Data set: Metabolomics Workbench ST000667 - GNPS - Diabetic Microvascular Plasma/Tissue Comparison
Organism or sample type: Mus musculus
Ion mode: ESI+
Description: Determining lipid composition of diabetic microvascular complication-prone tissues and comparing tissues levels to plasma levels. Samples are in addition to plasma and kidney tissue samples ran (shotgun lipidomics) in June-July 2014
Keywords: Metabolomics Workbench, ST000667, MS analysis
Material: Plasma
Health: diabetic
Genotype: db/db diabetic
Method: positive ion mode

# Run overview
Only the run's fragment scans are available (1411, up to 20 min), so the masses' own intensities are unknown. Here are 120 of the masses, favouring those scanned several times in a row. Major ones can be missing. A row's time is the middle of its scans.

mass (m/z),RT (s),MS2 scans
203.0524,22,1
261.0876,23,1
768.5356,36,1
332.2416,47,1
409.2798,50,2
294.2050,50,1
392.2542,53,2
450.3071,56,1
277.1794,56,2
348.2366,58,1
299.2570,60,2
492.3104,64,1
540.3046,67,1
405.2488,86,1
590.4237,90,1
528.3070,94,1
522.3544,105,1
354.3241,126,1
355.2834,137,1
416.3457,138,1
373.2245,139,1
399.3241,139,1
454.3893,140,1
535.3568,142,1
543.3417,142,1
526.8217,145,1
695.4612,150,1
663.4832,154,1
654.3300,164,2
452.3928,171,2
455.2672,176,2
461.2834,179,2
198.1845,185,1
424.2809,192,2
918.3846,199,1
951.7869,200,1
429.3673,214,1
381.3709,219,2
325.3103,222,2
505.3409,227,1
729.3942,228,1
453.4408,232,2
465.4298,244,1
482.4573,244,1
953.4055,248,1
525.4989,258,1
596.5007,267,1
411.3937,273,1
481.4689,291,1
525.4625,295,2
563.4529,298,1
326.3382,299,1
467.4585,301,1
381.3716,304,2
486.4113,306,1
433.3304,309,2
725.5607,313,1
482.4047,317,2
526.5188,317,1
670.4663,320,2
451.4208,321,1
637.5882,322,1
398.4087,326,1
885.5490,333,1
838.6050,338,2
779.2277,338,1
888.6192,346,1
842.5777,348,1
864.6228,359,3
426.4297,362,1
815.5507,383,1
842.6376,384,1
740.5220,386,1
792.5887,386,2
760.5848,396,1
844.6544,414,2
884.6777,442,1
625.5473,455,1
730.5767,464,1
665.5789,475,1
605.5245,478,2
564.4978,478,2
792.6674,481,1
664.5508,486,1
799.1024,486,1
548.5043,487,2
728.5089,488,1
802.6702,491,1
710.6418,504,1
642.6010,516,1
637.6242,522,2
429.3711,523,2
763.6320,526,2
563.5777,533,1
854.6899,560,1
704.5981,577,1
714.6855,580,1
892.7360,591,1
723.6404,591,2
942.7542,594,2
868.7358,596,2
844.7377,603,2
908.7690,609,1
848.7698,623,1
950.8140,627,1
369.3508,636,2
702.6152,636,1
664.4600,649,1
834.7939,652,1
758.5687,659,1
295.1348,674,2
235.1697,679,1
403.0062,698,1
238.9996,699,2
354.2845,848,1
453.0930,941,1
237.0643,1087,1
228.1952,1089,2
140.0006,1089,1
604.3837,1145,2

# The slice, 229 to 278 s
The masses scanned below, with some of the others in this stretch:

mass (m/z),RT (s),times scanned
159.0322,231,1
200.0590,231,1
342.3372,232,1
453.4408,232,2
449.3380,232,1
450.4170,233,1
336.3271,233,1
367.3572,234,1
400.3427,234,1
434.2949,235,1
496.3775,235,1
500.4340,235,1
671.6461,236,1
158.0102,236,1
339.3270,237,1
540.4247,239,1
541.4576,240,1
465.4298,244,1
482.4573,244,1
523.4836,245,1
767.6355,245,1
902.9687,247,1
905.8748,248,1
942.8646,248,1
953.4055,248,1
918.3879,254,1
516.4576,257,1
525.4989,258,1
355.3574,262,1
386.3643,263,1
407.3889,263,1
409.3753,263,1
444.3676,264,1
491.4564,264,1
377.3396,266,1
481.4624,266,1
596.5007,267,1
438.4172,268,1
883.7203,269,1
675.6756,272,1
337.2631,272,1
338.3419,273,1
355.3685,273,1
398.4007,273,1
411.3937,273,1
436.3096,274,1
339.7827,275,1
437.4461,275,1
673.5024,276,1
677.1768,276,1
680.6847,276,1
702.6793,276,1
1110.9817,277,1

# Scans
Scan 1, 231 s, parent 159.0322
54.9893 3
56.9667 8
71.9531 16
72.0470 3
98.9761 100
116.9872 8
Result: Likely inorganic or metal-containing ion.

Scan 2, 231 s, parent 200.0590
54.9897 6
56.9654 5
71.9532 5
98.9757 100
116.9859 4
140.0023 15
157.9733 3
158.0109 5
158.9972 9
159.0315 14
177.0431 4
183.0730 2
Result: Probably not a sample metabolite as such: calcium adduct ion, CaC7H14NO3+.

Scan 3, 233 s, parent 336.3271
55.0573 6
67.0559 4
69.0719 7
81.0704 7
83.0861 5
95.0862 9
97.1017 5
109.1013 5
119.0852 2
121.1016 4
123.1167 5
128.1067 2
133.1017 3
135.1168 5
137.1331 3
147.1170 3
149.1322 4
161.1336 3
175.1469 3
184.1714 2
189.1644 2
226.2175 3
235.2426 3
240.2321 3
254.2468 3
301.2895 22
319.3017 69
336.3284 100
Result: Composition C22H42NO+; not identified further.
Peak assignments: 81.0704 C6H9+; 83.0861 C6H11+; 95.0862 C7H11+; 97.1017 C7H13+; 109.1013 C8H13+; 121.1016 C9H13+; 123.1167 C9H15+; 135.1168 C10H15+; 137.1331 C10H17+ loss of C12H25NO; 147.1170 C11H15+; 149.1322 C11H17+ loss of C11H25NO; 161.1336 C12H17+; 240.2321 C15H30NO+ loss of C7H12; 301.2895 C22H37+ loss of H2O + NH3; 319.3017 C22H39O+ loss of NH3; 336.3284 C22H42NO+ (precursor)

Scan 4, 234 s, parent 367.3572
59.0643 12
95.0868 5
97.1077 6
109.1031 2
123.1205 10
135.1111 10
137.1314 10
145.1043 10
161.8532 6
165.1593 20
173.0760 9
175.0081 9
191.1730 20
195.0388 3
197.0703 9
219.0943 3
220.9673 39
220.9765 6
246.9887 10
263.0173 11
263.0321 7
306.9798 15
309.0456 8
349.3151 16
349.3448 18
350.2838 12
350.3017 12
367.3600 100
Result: Tentative composition C24H47O2+.

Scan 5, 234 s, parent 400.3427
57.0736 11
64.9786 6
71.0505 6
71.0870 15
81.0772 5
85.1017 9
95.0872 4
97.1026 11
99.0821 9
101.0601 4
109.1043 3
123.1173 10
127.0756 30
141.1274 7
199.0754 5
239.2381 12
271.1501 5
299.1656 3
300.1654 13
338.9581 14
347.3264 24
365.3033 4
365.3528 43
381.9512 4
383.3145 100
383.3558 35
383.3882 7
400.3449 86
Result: Tentative composition C23H46NO4+.

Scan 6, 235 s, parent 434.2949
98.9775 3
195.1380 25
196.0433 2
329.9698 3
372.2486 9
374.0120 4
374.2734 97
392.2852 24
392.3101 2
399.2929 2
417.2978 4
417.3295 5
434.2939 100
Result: Precursor loses C2H2O to 392.2852, C2H4O2 to 374.2734.

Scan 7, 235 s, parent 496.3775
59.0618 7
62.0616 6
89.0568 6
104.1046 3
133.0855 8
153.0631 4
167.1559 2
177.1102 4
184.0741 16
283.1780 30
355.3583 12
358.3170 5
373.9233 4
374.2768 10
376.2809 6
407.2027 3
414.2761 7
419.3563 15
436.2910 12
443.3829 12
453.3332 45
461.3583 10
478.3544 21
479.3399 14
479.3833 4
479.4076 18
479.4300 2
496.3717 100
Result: Precursor loses C2H8NO4P to 355.3583. By mass alone: 167.1559 C10H19N2+.

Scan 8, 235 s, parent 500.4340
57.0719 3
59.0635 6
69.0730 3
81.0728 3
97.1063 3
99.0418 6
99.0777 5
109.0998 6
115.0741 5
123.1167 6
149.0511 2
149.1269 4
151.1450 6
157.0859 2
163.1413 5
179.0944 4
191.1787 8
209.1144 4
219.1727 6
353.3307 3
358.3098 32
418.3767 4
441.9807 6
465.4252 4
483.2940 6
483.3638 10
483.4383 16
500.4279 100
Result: By mass alone: 123.1167 C9H15+.

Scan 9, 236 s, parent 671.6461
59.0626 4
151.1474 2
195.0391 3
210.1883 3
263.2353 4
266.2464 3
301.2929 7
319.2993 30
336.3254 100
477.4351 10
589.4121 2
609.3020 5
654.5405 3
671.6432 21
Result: A weak lead: FA 22:2 amide, C22H41NO, [2M+H]+. Another ion of the same compound would help confirm this.
Peak assignments: 319.2993 C22H39O+; 336.3254 C22H42NO+; 671.6432 C44H83N2O2+ (precursor)

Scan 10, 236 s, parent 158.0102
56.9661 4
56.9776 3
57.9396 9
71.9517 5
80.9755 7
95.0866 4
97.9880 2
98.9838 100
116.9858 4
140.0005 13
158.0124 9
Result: Likely inorganic or metal-containing ion.

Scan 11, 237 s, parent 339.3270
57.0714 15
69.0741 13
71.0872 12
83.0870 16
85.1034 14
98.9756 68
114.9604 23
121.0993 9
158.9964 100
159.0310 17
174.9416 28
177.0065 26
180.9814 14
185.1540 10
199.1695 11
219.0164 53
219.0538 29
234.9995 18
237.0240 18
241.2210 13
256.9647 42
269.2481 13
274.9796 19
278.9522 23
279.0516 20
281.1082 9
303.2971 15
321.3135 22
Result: No confident match or formula.

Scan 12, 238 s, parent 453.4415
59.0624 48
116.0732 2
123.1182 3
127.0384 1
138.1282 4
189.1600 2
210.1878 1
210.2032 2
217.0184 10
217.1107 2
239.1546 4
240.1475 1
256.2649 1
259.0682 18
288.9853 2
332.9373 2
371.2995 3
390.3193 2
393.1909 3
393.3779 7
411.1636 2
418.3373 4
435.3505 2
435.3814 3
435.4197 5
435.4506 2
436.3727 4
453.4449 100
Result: By mass alone: 138.1282 C9H16N+, 123.1182 C9H15+.

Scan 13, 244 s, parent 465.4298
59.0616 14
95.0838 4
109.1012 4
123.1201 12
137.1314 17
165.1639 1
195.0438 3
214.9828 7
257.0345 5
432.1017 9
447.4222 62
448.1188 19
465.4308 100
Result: Tentative composition C30H57O3+.

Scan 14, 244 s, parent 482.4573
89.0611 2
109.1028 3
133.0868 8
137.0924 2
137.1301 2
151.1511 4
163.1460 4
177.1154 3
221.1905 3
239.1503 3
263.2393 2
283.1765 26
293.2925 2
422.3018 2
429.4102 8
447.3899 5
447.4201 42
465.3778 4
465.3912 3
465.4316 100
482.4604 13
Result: Ion C30H60NO3+, likely [M+NH4]+ of C30H56O3; structure open.
Ranked candidates for C30H56O3 [M+NH4]+: 4-hydroxy-5-methyl-3-[(Z)-pentacos-16-enyl]oxolan-2-one, CCCCCCCCC=CCCCCCCCCCCCCCCCC1C(=O)OC(C)C1O 18%; O=C1CCCCCCCCCCCCCCCCCCCCCCCCC(=O)OCCCC1 (in silico) 7%; 3-hexacosyloxolane-2,5-dione, CCCCCCCCCCCCCCCCCCCCCCCCCCC1CC(=O)OC1=O 4%; other 71%
Peak assignments: 429.4102 C30H53O+ loss of 2 H2O + NH3; 447.4201 C30H55O2+ loss of H2O + NH3; 465.4316 C30H57O3+ loss of NH3; 482.4604 C30H60NO3+ (precursor)

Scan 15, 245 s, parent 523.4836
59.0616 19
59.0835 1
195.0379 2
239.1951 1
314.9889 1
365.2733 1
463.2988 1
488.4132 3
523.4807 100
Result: Tentative composition C32H63N2O3+. Another ion of the same compound would help confirm this.
Peak assignments: 59.0616 C2H7N2+; 523.4807 C32H63N2O3+ (precursor)

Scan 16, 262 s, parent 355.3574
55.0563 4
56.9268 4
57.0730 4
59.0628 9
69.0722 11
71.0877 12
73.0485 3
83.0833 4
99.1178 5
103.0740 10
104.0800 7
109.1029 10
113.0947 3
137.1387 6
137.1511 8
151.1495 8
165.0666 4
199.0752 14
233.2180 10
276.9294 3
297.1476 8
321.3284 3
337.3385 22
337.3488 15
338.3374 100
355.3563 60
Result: Tentative composition C23H47O2+.

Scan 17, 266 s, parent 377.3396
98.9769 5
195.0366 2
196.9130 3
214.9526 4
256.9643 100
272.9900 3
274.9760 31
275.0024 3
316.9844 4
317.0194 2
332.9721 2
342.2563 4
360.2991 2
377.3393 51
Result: Tentative composition C23H46NaO2+. Another ion of the same compound would help confirm this. Much of the strong signal is not assigned to this ion.

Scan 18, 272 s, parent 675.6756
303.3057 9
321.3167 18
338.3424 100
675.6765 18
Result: Composition C44H87N2O2+; not identified further. Class: Fatty Acyls.
Peak assignments: 303.3057 C22H39+; 321.3167 C22H41O+; 338.3424 C22H44NO+; 675.6765 C44H87N2O2+ (precursor)

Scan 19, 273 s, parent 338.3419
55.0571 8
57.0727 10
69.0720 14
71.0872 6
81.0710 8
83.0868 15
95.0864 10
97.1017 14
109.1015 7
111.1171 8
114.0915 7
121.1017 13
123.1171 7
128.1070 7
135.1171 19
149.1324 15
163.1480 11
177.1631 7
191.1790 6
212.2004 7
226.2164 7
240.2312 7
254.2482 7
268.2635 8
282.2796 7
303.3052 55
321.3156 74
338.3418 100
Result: FA 22:1 amide, C22H43NO, [M+H]+ (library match).
Peak assignments: 81.0710 C6H9+; 83.0868 C6H11+; 95.0864 C7H11+; 97.1017 C7H13+; 109.1015 C8H13+; 111.1171 C8H15+; 114.0915 C6H12NO+; 121.1017 C9H13+; 123.1171 C9H15+; 128.1070 C7H14NO+; 135.1171 C10H15+; 149.1324 C11H17+; 163.1480 C12H19+; 177.1631 C13H21+; 212.2004 C13H26NO+ loss of C9H18; 226.2164 C14H28NO+ loss of C8H16; 240.2312 C15H30NO+ loss of C7H14; 254.2482 C16H32NO+ loss of C6H12; 303.3052 C22H39+ loss of H2O + NH3; 321.3156 C22H41O+ loss of NH3; 338.3418 C22H44NO+ (precursor)

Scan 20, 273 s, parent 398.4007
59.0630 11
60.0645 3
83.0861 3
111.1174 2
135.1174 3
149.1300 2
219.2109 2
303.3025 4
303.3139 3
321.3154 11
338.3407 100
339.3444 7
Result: Formula candidates: C25H52NO2+ 0.38.

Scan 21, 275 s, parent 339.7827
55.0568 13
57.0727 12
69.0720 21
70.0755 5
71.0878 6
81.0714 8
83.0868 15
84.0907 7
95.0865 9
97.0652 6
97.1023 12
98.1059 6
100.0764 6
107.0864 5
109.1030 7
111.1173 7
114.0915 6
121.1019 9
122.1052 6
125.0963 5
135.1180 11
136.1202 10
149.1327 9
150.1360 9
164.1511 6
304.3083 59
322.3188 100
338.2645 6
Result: By mass alone: 135.1180 C10H15+, 121.1019 C9H13+, 111.1173 C8H15+, 107.0864 C8H11+, 100.0764 C5H10NO+, 97.1023 C7H13+, 95.0865 C7H11+, 83.0868 C6H11+.

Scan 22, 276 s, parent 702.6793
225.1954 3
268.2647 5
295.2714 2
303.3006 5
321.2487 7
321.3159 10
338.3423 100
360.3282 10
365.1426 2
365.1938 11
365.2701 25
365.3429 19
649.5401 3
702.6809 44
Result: Formula candidates: C46H88NO3+ 0.19.

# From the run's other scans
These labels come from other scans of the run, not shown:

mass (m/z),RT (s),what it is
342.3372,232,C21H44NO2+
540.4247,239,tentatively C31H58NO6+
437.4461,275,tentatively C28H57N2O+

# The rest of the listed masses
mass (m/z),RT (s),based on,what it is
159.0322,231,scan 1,probably an inorganic or metal-containing ion
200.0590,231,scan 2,probably a calcium adduct ion
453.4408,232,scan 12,not assigned
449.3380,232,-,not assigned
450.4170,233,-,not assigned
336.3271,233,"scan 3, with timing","probably [M+H]+ of the molecule that gives 671.6461 (tentatively FA 22:2 amide), usually a lab contaminant"
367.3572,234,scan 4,tentatively C24H47O2+
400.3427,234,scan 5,tentatively C23H46NO4+
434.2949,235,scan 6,not assigned
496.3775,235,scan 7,not assigned
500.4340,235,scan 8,not assigned
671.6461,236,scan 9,"tentatively FA 22:2 amide, C22H41NO [2M+H]+, usually a lab contaminant"
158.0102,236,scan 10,probably an inorganic or metal-containing ion
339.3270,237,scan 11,not assigned
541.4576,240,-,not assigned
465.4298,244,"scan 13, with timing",probably [M+H]+ of the molecule that gives 482.4573 (C30H56O3)
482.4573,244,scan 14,probably C30H56O3 [M+NH4]+
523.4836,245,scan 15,tentatively C32H63N2O3+
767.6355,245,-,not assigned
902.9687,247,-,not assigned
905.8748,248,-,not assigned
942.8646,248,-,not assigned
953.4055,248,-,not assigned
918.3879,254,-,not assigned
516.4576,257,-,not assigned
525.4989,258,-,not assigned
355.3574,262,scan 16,tentatively C23H47O2+
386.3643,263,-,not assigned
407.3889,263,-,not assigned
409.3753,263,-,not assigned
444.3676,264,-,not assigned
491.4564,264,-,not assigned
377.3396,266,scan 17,tentatively C23H46NaO2+ (the spectrum may be mixed)
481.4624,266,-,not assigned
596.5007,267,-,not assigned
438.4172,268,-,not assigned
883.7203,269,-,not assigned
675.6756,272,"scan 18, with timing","probably [2M+H]+ of the molecule that gives 338.3419 (putatively FA 22:1 amide), usually a lab contaminant"
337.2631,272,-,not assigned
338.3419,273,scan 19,"putatively FA 22:1 amide, C22H43NO [M+H]+, usually a lab contaminant"
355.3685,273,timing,"probably [M+NH4]+ of the molecule that gives 338.3419 (putatively FA 22:1 amide), usually a lab contaminant"
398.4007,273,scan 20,not assigned
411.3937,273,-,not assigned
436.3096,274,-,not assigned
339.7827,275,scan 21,not assigned
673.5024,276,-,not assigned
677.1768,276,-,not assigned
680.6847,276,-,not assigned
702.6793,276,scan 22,not assigned
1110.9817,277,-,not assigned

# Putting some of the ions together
- At 236 s, 2 masses probably come from one molecule, tentatively FA 22:2 amide (C22H41NO), usually a lab contaminant: 671.6461 [2M+H]+ and 336.3271 [M+H]+.
- At 244 s, 2 masses probably come from one molecule, C30H56O3: 482.4573 [M+NH4]+ and 465.4298 [M+H]+.
- At 273 s, 3 masses probably come from one molecule, putatively FA 22:1 amide (C22H43NO), usually a lab contaminant: 338.3419 [M+H]+, 355.3685 [M+NH4]+ and 675.6756 [2M+H]+.